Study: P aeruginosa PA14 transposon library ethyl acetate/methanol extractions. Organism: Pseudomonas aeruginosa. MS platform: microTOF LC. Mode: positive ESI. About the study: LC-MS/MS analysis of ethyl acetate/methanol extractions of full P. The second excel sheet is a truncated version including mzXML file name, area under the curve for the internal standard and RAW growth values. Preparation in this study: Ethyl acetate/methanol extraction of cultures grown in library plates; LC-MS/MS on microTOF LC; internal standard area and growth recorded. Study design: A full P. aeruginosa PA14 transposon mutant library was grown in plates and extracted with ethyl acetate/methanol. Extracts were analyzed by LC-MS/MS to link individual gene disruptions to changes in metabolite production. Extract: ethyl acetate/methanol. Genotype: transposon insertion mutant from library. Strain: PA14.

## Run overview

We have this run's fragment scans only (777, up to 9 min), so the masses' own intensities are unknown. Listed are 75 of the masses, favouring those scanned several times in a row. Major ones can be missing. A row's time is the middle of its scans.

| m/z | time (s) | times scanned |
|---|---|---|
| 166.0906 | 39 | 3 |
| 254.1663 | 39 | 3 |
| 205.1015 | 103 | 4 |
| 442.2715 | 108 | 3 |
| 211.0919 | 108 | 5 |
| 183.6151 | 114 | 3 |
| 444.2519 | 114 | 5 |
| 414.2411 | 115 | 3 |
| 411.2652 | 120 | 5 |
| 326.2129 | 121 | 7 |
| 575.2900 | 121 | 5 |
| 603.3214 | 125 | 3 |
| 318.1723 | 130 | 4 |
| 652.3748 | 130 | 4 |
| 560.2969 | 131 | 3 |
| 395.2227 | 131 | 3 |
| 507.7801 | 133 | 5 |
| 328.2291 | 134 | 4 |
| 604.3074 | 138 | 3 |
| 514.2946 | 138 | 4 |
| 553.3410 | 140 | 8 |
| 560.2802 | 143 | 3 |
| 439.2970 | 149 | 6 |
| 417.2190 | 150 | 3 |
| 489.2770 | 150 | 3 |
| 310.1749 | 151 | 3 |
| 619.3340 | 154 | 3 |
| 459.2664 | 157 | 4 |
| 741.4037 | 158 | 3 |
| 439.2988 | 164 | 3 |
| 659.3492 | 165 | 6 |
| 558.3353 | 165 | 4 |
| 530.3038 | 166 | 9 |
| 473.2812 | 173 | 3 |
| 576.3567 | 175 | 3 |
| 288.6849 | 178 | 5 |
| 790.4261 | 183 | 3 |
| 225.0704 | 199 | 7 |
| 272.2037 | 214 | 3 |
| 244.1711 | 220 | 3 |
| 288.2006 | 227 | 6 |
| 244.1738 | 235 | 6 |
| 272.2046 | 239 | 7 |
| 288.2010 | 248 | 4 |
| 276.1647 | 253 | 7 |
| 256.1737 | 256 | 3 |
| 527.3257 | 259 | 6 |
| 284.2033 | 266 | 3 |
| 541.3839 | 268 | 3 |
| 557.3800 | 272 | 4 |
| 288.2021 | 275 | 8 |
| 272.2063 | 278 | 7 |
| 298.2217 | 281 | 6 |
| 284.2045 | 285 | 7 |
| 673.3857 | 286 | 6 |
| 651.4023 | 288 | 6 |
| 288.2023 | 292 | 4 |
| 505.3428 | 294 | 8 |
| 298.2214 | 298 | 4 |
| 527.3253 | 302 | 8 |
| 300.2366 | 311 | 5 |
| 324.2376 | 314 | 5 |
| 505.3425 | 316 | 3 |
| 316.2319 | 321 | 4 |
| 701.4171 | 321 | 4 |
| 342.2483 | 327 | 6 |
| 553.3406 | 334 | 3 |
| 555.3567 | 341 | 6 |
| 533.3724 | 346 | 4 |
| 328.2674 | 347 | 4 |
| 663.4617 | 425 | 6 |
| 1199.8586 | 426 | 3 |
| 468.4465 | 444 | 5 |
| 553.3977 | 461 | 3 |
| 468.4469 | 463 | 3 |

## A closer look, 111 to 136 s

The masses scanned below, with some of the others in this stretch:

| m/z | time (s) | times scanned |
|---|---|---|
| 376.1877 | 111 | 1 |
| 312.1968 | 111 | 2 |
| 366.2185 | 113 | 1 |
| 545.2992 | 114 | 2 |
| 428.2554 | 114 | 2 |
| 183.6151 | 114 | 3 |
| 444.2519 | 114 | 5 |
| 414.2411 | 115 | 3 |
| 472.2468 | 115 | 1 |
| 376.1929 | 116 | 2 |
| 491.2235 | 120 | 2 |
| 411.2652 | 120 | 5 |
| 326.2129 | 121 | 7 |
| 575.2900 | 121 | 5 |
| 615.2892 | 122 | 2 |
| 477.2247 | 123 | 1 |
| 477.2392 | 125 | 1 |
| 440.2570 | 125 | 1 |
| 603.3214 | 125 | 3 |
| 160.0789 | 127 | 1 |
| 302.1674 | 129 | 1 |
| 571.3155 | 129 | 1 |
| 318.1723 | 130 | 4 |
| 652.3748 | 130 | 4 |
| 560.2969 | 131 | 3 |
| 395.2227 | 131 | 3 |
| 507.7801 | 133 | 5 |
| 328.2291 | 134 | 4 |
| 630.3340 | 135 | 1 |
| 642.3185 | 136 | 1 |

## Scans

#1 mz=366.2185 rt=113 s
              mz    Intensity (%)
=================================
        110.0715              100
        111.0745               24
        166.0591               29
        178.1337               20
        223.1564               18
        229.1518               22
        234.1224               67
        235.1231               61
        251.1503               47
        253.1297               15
Likely formula C17H27N5O4 ([M+H]+, ion C17H28N5O4+). This scan alone may not settle the call.
Possible structures for C17H27N5O4 [M+H]+ (probability): CC(C)CC(N)C(=O)NC(Cc1cnc[nH]1)C(=O)N1CCCC1C(=O)O, p=34%; CCC(C)C(N)C(=O)NC(Cc1cnc[nH]1)C(=O)N1CCCC1C(=O)O, p=8%; other, p=58%
Peak assignments: m/z 110.0715 C5H8N3+; m/z 166.0591 C7H8N3O2+; m/z 178.1337 C10H16N3+; m/z 223.1564 C11H19N4O+; m/z 234.1224 C12H16N3O2+; m/z 235.1231 C16H15N2+; m/z 251.1503 C12H19N4O2+; m/z 253.1297 C11H17N4O3+

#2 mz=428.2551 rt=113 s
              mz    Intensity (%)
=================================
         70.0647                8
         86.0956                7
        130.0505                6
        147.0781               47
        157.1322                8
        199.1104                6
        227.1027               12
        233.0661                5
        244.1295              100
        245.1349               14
Likely formula C19H33N5O6 ([M+H]+, ion C19H34N5O6+). This scan alone may not settle the call.
Possible structures for C19H33N5O6 [M+H]+ (probability): CCC(C)C(NC(=O)C(C)N)C(=O)N1CCCC1C(=O)NC(CCC(N)=O)C(=O)O (in silico), p=11%; CC(C)CC(NC(=O)C(C)N)C(=O)N1CCCC1C(=O)NC(CCC(N)=O)C(=O)O (in silico), p=7%; other, p=82%
Peak assignments: m/z 70.0647 C4H8N+; m/z 86.0956 C5H12N+; m/z 130.0505 C5H8NO3+; m/z 147.0781 C5H11N2O3+; m/z 199.1104 C14H15O+; m/z 227.1027 C10H15N2O4+; m/z 233.0661 C10H9N4O3+; m/z 244.1295 C10H18N3O4+

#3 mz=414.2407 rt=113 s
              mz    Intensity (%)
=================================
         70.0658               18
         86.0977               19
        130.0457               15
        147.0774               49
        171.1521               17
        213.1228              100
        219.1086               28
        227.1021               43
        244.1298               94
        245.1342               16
Likely formula C18H31N5O6 ([M+H]+, ion C18H32N5O6+). This scan alone may not settle the call.
Peak assignments: m/z 70.0658 C4H8N+; m/z 86.0977 C5H12N+; m/z 147.0774 C5H11N2O3+; m/z 213.1228 C10H17N2O3+; m/z 219.1086 C7H15N4O4+; m/z 227.1021 C10H15N2O4+; m/z 244.1298 C10H18N3O4+

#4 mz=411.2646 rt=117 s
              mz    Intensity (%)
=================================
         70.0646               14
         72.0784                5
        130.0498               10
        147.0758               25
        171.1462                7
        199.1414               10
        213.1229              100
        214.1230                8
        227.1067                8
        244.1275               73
Tentatively CC(C)C(N)C(=O)NC(C(=O)N1CCCC1C(=O)N1CCCC1C(=O)O)C(C)C or a related isomer (C20H34N4O5, [M+H]+). This scan alone may not settle the call.
Peak assignments: m/z 70.0646 C4H8N+; m/z 130.0498 C5H8NO3+; m/z 147.0758 C5H11N2O3+; m/z 213.1229 C10H17N2O3+; m/z 214.1230 C14H16NO+; m/z 244.1275 C10H18N3O4+

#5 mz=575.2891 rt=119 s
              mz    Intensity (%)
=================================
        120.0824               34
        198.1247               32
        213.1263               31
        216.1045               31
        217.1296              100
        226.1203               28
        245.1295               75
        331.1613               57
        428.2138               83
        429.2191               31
Tentatively NC(=O)CCC(NC(=O)C1CCCN1C(=O)C1CCCN1C(=O)C(N)Cc1ccccc1)C(=O)NC(CO)C(=O)O or a related isomer (C27H38N6O8, [M+H]+). This scan alone may not settle the call.
Peak assignments: m/z 120.0824 C8H10N+; m/z 198.1247 C9H16N3O2+; m/z 213.1263 C15H17O+; m/z 217.1296 C8H17N4O3+

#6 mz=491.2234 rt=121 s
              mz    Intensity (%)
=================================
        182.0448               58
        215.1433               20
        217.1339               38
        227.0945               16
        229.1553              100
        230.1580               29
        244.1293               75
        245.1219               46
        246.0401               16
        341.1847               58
Likely formula C20H34N4O8S ([M+H]+, ion C20H35N4O8S+). This scan alone may not settle the call.
Peak assignments: m/z 182.0448 C8H8NO4+; m/z 215.1433 C15H19O+; m/z 217.1339 C13H17N2O+; m/z 229.1553 C11H21N2O3+; m/z 244.1293 C10H18N3O4+

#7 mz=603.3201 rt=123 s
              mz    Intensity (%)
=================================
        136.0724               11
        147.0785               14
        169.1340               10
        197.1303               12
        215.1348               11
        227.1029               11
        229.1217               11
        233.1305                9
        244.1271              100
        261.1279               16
Tentatively CC(C)C(N)C(=O)N1CCCC1C(=O)NC(Cc1ccc(O)cc1)C(=O)N1CCCC1C(=O)NC(CCC(N)=O)C(=O)O or a related isomer (C29H42N6O8, [M+H]+). This scan alone may not settle the call.
Peak assignments: m/z 136.0724 C3H10N3O3+; m/z 169.1340 C9H17N2O+

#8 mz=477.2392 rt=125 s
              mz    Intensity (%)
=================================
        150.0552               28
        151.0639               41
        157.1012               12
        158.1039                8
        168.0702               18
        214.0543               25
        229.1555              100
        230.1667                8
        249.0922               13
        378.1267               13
Likely formula C20H36N4O7S ([M+H]+, ion C20H37N4O7S+). This scan alone may not settle the call.
Possible structures for C20H36N4O7S [M+H]+ (probability): CCC(C)C(NC(=O)C1CCCN1C(=O)C(CCS(C)=O)NC(=O)C(N)C(C)O)C(=O)O (in silico), p=7%; CC(C)CC(NC(=O)C1CCCN1C(=O)C(CCS(C)=O)NC(=O)C(N)C(C)O)C(=O)O (in silico), p=3%; other, p=90%
Peak assignments: m/z 150.0552 C8H8NO2+; m/z 157.1012 C12H13+; m/z 168.0702 C5H14NO3S+; m/z 214.0543 C9H12NO3S+; m/z 229.1555 C11H21N2O3+

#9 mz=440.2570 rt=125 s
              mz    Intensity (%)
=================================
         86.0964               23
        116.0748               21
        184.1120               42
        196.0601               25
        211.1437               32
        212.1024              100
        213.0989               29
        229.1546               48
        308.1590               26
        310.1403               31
Tentative composition C25H34N3O4+. May be an in-source fragment.
Peak assignments: m/z 86.0964 C5H12N+; m/z 184.1120 C13H14N+; m/z 196.0601 C9H10NO4+; m/z 211.1437 C11H19N2O2+; m/z 212.1024 C9H14N3O3+; m/z 229.1546 C11H21N2O3+; m/z 308.1590 C15H22N3O4+; m/z 310.1403 C19H20NO3+

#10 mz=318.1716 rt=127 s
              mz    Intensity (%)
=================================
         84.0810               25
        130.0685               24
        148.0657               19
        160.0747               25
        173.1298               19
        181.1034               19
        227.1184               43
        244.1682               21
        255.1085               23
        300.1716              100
Tentative composition C18H24NO4+. This scan alone may not settle the call. Much of the strong signal is not assigned to this ion.

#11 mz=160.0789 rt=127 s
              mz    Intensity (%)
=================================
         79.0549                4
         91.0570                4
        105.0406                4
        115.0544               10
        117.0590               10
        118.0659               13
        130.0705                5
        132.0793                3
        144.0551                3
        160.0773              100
Likely formula C10H9NO ([M+H]+, ion C10H10NO+).
Possible structures for C10H9NO [M+H]+ (probability): Hydroxymethylquinoline, Cc1cc(O)c2ccccc2n1, p=22%; other, p=78%
Peak assignments: m/z 79.0549 C6H7+; m/z 115.0544 C9H7+; m/z 118.0659 C8H8N+; m/z 132.0793 C9H10N+; m/z 160.0773 precursor

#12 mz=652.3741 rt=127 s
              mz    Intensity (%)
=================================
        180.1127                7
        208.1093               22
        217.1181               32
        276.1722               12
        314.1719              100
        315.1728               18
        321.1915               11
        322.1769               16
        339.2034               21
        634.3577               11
Likely formula C30H49N7O9 ([M+H]+, ion C30H50N7O9+).
Possible structures for C30H49N7O9 [M+H]+ (probability): CC(C)CC(NC(=O)C1CCCN1C(=O)C(N)CCC(N)=O)C(=O)N1CCCC1C(=O)N1CCCC1C(=O)NC(C(=O)O)C(C)O (in silico), p=13%; other, p=87%
Peak assignments: m/z 180.1127 C9H14N3O+; m/z 208.1093 C10H14N3O2+; m/z 634.3577 C30H48N7O8+

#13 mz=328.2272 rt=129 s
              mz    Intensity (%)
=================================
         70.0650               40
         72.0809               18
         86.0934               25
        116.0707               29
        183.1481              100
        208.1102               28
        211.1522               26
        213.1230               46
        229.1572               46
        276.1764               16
Tentative composition C16H30N3O4+. This scan alone may not settle the call.
Possible structures for C16H29N3O4 [M+H]+ (probability): Diprotin B, CC(C)CC(NC(=O)C1CCCN1C(=O)C(N)C(C)C)C(=O)O, p=15%; CCC(C)C(NC(=O)C1CCCN1C(=O)C(N)C(C)C)C(=O)O, p=15%; Ile-Pro-Val, CCC(C)C(N)C(=O)N1CCCC1C(=O)NC(C(=O)O)C(C)C, p=4%; other, p=66%
Peak assignments: m/z 70.0650 C4H8N+; m/z 72.0809 C4H10N+; m/z 116.0707 C5H10NO2+; m/z 183.1481 C10H19N2O+; m/z 213.1230 C10H17N2O3+

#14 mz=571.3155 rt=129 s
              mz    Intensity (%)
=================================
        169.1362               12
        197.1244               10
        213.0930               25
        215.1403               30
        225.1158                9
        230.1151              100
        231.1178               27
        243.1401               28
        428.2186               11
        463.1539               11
Tentatively CCC(C)C(NC(=O)C(N)CCC(=O)O)C(=O)NC(C(=O)N1CCCC1C(=O)NC(CC(N)=O)C(=O)O)C(C)C or a related isomer (C25H42N6O9, [M+H]+). This scan alone may not settle the call.
Possible structures for C25H42N6O9 [M+H]+ (probability): CCC(C)C(NC(=O)C(N)CCC(=O)O)C(=O)NC(C(=O)N1CCCC1C(=O)NC(CC(N)=O)C(=O)O)C(C)C, p=35%; other, p=65%
Peak assignments: m/z 197.1244 C5H17N4O4+; m/z 215.1403 C10H19N2O3+; m/z 225.1158 C13H13N4+

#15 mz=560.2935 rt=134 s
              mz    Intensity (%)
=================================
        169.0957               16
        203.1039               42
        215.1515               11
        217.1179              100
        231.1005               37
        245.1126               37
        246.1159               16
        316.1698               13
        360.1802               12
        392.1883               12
Likely formula C24H41N5O10 ([M+H]+, ion C24H42N5O10+). This scan alone may not settle the call.
Possible structures for C24H41N5O10 [M+H]+ (probability): CCC(C)C(NC(=O)C(CCC(=O)O)NC(=O)C(N)C(C)O)C(=O)N1CCCC1C(=O)NC(C(=O)O)C(C)O (in silico), p=11%; CC(C)CC(NC(=O)C(CCC(=O)O)NC(=O)C(N)C(C)O)C(=O)N1CCCC1C(=O)NC(C(=O)O)C(C)O (in silico), p=7%; other, p=82%
Peak assignments: m/z 203.1039 C8H15N2O4+; m/z 217.1179 C9H17N2O4+; m/z 231.1005 C14H15O3+; m/z 245.1126 C10H17N2O5+; m/z 316.1698 C10H26N3O8+; m/z 360.1802 C15H26N3O7+; m/z 392.1883 C17H30NO9+

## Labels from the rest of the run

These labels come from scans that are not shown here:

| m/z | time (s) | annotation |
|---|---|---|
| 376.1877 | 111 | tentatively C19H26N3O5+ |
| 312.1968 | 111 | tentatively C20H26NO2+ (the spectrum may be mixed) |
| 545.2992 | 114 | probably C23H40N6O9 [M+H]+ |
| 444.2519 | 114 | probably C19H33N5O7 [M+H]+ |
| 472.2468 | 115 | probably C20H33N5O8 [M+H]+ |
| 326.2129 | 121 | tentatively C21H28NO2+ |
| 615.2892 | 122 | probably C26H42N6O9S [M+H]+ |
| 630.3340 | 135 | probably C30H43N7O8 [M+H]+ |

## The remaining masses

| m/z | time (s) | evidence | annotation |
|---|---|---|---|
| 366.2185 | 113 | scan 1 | probably C17H27N5O4 [M+H]+ |
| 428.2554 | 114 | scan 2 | probably C19H33N5O6 [M+H]+ |
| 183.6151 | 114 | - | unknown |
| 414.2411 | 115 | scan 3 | probably C18H31N5O6 [M+H]+ |
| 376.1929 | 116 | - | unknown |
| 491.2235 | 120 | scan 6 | probably C20H34N4O8S [M+H]+ |
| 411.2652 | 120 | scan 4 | tentatively CC(C)C(N)C(=O)NC(C(=O)N1CCCC1C(=O)N1CCCC1C(=O)O)C(C)C or an isomer, C20H34N4O5 [M+H]+ |
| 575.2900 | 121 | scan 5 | tentatively NC(=O)CCC(NC(=O)C1CCCN1C(=O)C1CCCN1C(=O)C(N)Cc1ccccc1)C(=O)NC(CO)C(=O)O or an isomer, C27H38N6O8 [M+H]+ |
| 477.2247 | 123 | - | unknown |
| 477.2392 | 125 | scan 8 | probably C20H36N4O7S [M+H]+ |
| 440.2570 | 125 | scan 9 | tentatively C25H34N3O4+ |
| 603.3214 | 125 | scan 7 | tentatively CC(C)C(N)C(=O)N1CCCC1C(=O)NC(Cc1ccc(O)cc1)C(=O)N1CCCC1C(=O)NC(CCC(N)=O)C(=O)O or an isomer, C29H42N6O8 [M+H]+ |
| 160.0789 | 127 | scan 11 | probably C10H9NO [M+H]+ |
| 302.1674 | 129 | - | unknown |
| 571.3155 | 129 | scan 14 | tentatively CCC(C)C(NC(=O)C(N)CCC(=O)O)C(=O)NC(C(=O)N1CCCC1C(=O)NC(CC(N)=O)C(=O)O)C(C)C or an isomer, C25H42N6O9 [M+H]+ |
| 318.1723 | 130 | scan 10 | tentatively C18H24NO4+ (the spectrum may be mixed) |
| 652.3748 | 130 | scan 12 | probably C30H49N7O9 [M+H]+ |
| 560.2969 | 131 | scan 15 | probably C24H41N5O10 [M+H]+ |
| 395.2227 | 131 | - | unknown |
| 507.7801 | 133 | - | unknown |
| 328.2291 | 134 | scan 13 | tentatively C16H30N3O4+ |
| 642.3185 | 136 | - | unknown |